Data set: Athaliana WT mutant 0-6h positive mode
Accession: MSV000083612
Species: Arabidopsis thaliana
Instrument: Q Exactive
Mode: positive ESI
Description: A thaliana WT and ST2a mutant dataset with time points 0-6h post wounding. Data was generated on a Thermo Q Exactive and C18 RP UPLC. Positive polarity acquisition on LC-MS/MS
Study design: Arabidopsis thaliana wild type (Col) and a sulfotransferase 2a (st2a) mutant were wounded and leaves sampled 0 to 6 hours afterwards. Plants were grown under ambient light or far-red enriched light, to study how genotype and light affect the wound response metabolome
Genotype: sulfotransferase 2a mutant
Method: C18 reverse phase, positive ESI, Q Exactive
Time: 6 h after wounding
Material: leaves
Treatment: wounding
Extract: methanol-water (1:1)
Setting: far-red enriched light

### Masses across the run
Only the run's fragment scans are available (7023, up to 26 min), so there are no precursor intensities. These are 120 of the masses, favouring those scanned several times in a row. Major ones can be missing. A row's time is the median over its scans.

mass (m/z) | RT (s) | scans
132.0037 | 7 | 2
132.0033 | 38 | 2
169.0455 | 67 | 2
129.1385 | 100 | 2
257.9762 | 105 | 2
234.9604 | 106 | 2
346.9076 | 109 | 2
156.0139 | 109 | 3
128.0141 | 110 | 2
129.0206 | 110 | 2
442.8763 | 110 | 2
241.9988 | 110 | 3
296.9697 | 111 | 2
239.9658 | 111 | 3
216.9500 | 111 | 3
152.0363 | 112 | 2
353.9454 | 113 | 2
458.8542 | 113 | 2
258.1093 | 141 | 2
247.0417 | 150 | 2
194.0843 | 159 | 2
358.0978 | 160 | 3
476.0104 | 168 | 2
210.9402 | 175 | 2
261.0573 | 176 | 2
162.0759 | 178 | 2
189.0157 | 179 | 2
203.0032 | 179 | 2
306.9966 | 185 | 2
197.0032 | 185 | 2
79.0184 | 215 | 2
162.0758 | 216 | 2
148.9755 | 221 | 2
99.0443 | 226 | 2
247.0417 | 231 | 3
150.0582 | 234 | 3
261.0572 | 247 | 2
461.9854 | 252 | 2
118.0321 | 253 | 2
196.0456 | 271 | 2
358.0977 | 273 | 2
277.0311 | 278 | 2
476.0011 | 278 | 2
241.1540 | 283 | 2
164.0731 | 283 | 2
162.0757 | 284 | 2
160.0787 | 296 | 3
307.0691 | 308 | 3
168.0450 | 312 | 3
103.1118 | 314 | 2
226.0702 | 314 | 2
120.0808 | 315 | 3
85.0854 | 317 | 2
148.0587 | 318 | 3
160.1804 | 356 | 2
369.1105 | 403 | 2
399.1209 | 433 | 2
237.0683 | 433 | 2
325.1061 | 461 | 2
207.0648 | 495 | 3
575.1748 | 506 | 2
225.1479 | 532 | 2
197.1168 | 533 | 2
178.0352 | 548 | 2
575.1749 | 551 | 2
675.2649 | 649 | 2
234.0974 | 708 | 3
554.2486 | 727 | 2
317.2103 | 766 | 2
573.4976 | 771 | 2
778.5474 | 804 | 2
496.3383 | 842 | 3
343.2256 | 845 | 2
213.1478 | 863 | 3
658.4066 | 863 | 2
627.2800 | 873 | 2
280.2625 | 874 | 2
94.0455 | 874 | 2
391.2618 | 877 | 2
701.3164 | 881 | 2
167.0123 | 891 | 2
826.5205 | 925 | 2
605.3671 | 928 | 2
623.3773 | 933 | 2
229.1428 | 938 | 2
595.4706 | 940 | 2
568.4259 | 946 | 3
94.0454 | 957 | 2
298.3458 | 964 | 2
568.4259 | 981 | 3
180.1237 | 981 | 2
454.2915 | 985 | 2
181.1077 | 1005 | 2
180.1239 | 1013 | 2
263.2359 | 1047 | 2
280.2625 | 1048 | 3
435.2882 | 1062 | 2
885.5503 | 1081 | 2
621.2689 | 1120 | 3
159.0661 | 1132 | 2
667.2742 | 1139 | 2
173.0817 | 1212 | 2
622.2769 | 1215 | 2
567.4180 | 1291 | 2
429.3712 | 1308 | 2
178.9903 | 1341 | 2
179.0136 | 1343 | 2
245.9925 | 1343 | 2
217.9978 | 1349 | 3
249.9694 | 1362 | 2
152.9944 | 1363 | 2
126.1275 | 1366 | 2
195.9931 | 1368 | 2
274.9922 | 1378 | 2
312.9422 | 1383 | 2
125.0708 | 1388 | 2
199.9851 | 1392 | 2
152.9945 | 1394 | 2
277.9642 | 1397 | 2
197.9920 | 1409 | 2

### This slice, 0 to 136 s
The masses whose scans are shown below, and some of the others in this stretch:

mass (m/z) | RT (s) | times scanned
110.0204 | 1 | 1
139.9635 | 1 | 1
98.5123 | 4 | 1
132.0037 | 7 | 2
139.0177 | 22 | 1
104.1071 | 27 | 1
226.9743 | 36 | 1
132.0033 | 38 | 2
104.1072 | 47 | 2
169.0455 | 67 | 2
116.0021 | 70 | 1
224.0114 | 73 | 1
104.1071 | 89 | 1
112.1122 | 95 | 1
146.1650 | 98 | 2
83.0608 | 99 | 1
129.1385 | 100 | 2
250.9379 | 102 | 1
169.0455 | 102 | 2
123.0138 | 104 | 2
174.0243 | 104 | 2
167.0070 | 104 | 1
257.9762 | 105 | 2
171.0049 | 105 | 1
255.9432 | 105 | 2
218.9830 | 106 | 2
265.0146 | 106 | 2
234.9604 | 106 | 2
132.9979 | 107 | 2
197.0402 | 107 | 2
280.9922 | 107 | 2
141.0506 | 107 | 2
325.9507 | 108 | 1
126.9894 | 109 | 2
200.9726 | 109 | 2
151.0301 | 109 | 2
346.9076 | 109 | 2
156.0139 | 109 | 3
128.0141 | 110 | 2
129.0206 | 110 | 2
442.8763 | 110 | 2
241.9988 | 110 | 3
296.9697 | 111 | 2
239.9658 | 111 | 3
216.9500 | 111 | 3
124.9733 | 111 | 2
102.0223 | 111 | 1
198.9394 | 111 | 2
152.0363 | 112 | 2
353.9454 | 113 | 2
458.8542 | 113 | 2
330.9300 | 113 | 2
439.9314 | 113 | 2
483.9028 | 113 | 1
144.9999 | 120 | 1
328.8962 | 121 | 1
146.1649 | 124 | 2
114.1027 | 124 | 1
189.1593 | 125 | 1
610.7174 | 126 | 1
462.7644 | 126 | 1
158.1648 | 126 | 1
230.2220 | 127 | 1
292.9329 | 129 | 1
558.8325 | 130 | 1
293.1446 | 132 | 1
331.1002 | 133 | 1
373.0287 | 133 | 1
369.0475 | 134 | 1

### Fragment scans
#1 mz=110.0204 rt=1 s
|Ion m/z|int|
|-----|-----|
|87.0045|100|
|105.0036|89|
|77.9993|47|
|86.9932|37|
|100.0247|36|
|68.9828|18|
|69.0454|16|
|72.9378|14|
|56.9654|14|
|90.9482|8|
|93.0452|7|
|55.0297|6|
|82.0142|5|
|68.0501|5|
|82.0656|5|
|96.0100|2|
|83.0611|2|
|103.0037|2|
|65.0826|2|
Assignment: Likely inorganic or metal-containing ion.

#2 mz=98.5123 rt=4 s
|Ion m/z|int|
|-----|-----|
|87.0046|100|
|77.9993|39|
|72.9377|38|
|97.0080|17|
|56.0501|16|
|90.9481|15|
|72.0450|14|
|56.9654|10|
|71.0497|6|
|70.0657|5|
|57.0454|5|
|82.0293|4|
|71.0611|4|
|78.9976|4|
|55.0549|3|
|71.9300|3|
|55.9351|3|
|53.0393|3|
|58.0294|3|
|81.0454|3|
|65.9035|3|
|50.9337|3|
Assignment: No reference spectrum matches. No confident formula.

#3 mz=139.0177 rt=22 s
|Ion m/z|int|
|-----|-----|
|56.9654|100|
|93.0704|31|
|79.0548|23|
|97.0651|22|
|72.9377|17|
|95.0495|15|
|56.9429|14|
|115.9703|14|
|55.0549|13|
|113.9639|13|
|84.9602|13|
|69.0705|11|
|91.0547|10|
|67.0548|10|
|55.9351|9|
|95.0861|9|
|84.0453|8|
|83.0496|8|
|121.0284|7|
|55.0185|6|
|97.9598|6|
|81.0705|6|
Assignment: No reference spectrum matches. No confident formula. By mass alone: 55.0549 C4H7+.

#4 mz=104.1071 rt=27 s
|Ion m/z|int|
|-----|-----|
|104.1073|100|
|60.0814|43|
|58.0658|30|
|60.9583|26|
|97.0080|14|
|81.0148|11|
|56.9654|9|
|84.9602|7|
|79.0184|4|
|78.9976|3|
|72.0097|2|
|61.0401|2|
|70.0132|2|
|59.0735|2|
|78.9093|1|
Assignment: Ion formula C5H14NO+; adduct and structure open. Likely class: Organonitrogen compounds.
Peak assignments:
  m/z 104.1073 C5H14NO+ precursor
  m/z 60.0814 C3H10N+ (loss of C2H4O)
  m/z 58.0658 C3H8N+ (loss of C2H6O)

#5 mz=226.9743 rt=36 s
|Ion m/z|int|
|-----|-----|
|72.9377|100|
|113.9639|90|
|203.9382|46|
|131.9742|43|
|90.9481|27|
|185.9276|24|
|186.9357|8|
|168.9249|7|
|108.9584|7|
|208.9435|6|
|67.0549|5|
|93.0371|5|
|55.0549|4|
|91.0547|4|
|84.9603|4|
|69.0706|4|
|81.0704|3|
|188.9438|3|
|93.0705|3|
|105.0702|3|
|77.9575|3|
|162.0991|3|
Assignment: Likely inorganic or metal-containing ion.

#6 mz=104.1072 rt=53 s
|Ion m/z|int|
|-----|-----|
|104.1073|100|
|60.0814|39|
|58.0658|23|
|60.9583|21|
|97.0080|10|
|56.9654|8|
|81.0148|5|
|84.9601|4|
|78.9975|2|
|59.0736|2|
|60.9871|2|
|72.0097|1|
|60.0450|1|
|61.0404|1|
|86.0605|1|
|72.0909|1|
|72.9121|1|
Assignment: Ion formula C5H14NO+; adduct and structure open. Likely class: Organonitrogen compounds.
Peak assignments:
  m/z 104.1073 C5H14NO+ precursor
  m/z 60.0814 C3H10N+ (loss of C2H4O)
  m/z 58.0658 C3H8N+ (loss of C2H6O)

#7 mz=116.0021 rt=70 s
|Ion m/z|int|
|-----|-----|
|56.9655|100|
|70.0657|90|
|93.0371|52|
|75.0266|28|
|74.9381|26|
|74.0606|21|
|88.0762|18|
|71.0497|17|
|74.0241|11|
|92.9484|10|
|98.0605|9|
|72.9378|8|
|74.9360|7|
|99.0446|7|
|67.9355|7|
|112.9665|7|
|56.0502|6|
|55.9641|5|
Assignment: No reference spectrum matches. No confident formula.

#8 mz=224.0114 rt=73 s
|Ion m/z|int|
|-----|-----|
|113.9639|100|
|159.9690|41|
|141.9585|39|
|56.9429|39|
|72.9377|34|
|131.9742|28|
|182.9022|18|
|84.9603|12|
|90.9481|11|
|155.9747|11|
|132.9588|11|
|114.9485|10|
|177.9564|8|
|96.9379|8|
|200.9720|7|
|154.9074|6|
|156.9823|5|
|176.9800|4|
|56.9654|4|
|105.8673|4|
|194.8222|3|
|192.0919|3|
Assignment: Likely inorganic or metal-containing ion.

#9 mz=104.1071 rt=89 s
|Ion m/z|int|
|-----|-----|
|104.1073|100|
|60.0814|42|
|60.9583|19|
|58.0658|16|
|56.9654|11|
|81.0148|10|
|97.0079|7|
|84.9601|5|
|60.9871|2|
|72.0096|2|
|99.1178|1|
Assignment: Tentative composition C5H14NO+. Likely class: Organonitrogen compounds.
Peak assignments:
  m/z 104.1073 C5H14NO+ precursor
  m/z 60.0814 C3H10N+ (loss of C2H4O)
  m/z 58.0658 C3H8N+ (loss of C2H6O)

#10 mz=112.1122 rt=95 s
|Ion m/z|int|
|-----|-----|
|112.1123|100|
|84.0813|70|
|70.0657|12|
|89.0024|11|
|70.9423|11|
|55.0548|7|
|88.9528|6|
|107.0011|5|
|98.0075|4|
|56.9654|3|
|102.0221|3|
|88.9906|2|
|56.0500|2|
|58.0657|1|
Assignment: Ion formula C7H14N+; adduct and structure open. May be an in-source fragment.
Peak assignments:
  m/z 112.1123 C7H14N+ precursor
  m/z 84.0813 C5H10N+ (loss of C2H4)
  m/z 70.0657 C4H8N+ (loss of C3H6)
  m/z 55.0548 C4H7+ (loss of C3H7N)

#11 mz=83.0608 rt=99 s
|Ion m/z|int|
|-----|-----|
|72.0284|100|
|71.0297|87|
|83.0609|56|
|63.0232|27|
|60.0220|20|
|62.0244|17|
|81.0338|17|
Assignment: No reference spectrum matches. No confident formula.

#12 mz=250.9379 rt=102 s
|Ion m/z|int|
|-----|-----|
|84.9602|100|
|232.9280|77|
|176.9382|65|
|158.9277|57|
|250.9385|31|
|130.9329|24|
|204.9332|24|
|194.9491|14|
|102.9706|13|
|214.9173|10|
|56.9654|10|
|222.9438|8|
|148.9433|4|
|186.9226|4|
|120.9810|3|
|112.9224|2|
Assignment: Likely inorganic or metal-containing ion.

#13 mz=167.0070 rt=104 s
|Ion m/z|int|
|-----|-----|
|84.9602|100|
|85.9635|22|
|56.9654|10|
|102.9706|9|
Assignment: Likely inorganic or metal-containing ion.

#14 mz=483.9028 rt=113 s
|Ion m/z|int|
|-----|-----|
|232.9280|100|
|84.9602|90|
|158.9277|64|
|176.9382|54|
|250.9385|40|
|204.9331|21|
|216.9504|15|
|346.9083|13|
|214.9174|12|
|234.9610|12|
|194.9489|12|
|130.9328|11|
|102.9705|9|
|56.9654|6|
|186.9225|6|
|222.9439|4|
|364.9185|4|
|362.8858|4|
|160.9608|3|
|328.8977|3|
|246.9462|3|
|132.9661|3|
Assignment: Likely inorganic or metal-containing ion.

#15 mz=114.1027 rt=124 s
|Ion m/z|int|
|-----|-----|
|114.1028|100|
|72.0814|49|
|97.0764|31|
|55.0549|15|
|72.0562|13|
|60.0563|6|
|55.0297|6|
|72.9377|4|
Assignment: Likely formula C5H11N3 ([M+H]+, ion C5H12N3+).
Peak assignments:
  m/z 114.1028 C5H12N3+ precursor
  m/z 97.0764 C5H9N2+ (loss of NH3)
  m/z 72.0814 C4H10N+ (loss of CH2N2)
  m/z 55.0549 C4H7+ (loss of CH5N3)
  m/z 55.0297 C2H3N2+ (loss of C3H9N)

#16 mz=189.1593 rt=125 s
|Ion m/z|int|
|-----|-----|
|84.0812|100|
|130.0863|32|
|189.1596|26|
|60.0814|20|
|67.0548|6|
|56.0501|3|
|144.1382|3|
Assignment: Neutral formula C9H20N2O2 ([M+H]+); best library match Nepsilon,nepsilon,nepsilon-trimethyllysine, SMILES C[N+](C)(C)CCCCC(N)C(=O)[O-]. Compound class: Organic acids and derivatives > Carboxylic acids and derivatives.
Peak assignments:
  m/z 189.1596 C9H21N2O2+ precursor
  m/z 144.1382 C8H18NO+ (loss of CH3NO)
  m/z 130.0863 C6H12NO2+ (loss of C3H9N)
  m/z 84.0812 C5H10N+
  m/z 67.0548 C5H7+
  m/z 60.0814 C3H10N+ protonated trimethylamine
  m/z 56.0501 C3H6N+

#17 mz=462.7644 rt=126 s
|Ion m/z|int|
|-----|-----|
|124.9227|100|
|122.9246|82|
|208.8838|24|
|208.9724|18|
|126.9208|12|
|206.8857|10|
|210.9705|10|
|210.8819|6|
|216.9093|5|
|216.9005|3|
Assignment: Likely inorganic or metal-containing ion.

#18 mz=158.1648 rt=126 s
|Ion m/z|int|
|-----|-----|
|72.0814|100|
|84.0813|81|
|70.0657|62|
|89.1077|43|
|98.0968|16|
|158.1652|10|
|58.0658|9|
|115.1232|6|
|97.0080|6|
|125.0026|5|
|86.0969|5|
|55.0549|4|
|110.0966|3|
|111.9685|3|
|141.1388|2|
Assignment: Likely formula C8H19N3 ([M+H]+, ion C8H20N3+). Likely class: Organonitrogen compounds.
Ranked candidates for C8H19N3 [M+H]+:
  NCC=CCNCCCCN (in silico): 0.15
  CNCCCNCC=CCN (in silico): 0.03
  none of these: 0.82
Peak assignments:
  m/z 158.1652 C8H20N3+ precursor
  m/z 115.1232 C6H15N2+ (loss of C2H5N)
  m/z 98.0968 C6H12N+ (loss of C2H8N2)
  m/z 89.1077 C4H13N2+ (loss of C4H7N)
  m/z 86.0969 C5H12N+ (loss of C3H8N2)
  m/z 84.0813 C5H10N+ (loss of C3H10N2)
  m/z 72.0814 C4H10N+ (loss of C4H10N2)
  m/z 70.0657 C4H8N+ (loss of C4H12N2)
  m/z 58.0658 C3H8N+

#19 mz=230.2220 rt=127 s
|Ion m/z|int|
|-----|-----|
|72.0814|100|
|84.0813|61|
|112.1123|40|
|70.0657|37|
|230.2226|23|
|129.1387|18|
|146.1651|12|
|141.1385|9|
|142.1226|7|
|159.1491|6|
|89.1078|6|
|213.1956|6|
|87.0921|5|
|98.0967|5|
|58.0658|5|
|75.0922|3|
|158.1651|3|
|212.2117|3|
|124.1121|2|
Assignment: Likely formula C12H27N3O ([M+H]+, ion C12H28N3O+).
Peak assignments:
  m/z 230.2226 C12H28N3O+ precursor
  m/z 159.1491 C8H19N2O+ (loss of C4H9N)
  m/z 146.1651 C7H20N3+ (loss of C5H8O)
  m/z 142.1226 C8H16NO+ (loss of C4H12N2)
  m/z 141.1385 C8H17N2+ (loss of C4H11NO)
  m/z 129.1387 C7H17N2+
  m/z 112.1123 C7H14N+
  m/z 98.0967 C6H12N+
  m/z 89.1078 C4H13N2+
  m/z 87.0921 C4H11N2+
  m/z 84.0813 C5H10N+
  m/z 72.0814 C4H10N+
  m/z 70.0657 C4H8N+
  m/z 58.0658 C3H8N+

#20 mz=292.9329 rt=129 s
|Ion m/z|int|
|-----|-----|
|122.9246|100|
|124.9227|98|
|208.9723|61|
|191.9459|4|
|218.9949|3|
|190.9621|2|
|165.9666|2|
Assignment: Likely inorganic or metal-containing ion.

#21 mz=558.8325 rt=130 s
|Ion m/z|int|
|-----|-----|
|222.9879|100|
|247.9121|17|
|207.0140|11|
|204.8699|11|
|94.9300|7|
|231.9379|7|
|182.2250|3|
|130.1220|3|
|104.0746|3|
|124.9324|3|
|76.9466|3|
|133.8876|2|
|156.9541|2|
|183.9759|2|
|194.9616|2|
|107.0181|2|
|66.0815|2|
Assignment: Likely inorganic or metal-containing ion.

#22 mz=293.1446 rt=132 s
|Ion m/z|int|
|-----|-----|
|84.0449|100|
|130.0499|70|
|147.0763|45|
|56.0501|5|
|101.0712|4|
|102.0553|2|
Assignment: Ion formula C10H21N4O6+; adduct and structure open. Likely class: Carboxylic acids and derivatives.
Peak assignments:
  m/z 147.0763 C5H11N2O3+
  m/z 130.0499 C5H8NO3+
  m/z 101.0712 C4H9N2O+
  m/z 84.0449 C4H6NO+
  m/z 56.0501 C3H6N+

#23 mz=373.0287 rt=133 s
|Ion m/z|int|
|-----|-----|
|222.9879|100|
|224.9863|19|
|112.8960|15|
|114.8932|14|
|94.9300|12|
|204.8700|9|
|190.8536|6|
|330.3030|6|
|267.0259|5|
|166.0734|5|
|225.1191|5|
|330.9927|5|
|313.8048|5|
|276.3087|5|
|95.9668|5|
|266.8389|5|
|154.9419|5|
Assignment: Likely inorganic or metal-containing ion.

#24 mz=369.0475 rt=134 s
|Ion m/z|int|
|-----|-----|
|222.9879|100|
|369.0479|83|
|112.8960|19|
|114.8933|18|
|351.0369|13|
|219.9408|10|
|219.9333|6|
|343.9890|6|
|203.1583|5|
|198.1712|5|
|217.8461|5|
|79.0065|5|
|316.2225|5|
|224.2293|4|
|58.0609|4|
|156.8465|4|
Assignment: Likely inorganic or metal-containing ion.

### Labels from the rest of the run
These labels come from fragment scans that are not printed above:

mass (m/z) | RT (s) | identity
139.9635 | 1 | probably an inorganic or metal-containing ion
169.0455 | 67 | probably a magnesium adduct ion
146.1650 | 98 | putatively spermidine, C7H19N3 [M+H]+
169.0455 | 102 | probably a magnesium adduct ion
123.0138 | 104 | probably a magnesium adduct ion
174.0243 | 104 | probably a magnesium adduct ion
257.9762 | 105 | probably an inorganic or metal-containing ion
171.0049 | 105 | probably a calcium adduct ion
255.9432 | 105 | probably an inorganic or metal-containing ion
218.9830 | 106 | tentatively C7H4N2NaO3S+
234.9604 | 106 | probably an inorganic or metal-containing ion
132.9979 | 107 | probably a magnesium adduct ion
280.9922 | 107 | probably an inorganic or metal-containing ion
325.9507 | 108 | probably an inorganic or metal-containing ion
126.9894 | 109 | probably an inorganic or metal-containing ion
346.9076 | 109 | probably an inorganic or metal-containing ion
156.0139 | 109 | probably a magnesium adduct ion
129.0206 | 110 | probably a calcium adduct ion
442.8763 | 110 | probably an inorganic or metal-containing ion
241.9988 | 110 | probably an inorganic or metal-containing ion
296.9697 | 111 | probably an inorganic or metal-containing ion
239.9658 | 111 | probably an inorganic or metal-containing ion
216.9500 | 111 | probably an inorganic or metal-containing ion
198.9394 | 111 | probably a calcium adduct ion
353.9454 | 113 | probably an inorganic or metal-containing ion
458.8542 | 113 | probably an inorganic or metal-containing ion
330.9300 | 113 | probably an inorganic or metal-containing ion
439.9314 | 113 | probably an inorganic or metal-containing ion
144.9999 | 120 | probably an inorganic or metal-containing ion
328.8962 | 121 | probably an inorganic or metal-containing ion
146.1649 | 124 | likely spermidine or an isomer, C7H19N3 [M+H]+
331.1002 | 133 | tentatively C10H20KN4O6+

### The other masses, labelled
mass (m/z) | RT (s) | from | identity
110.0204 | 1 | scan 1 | probably an inorganic or metal-containing ion
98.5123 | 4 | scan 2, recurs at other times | unassigned (perhaps background, or a peak's tail)
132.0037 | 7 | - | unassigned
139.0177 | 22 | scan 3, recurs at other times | unassigned (perhaps background, or a peak's tail)
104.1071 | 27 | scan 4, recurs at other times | C5H14NO+ (perhaps background, or a peak's tail)
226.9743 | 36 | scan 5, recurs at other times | probably an inorganic or metal-containing ion (perhaps background, or a peak's tail)
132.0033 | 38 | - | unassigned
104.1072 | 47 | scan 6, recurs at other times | C5H14NO+ (perhaps background, or a peak's tail)
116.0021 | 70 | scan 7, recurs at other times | unassigned (perhaps background, or a peak's tail)
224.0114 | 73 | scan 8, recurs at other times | probably an inorganic or metal-containing ion (perhaps background, or a peak's tail)
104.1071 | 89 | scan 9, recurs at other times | tentatively C5H14NO+ (perhaps background, or a peak's tail)
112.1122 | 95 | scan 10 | C7H14N+
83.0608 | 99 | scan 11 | unassigned
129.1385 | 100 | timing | probably [M+H-NH3]+ of the molecule that gives 146.1650 (putatively spermidine)
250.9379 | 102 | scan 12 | probably an inorganic or metal-containing ion
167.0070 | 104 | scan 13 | probably an inorganic or metal-containing ion
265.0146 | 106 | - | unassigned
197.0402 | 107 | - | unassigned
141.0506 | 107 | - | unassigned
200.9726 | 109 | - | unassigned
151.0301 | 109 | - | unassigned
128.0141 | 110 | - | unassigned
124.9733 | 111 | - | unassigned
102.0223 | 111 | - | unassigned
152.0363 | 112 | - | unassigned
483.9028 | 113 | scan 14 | probably an inorganic or metal-containing ion
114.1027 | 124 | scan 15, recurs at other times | probably C5H11N3 [M+H]+ (perhaps background, or a peak's tail)
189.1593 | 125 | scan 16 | putatively Nepsilon,nepsilon,nepsilon-trimethyllysine, C9H20N2O2 [M+H]+
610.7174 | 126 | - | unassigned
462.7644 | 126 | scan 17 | probably an inorganic or metal-containing ion
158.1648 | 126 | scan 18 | probably C8H19N3 [M+H]+
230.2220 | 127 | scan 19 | probably C12H27N3O [M+H]+
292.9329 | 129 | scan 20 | probably an inorganic or metal-containing ion
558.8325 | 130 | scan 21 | probably an inorganic or metal-containing ion
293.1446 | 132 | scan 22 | C10H21N4O6+
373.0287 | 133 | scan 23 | probably an inorganic or metal-containing ion
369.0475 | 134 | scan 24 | probably an inorganic or metal-containing ion

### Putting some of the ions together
- At 98 s, 2 masses probably come from one molecule, putatively spermidine (C7H19N3): 146.1650 [M+H]+ and 129.1385 [M+H-NH3]+.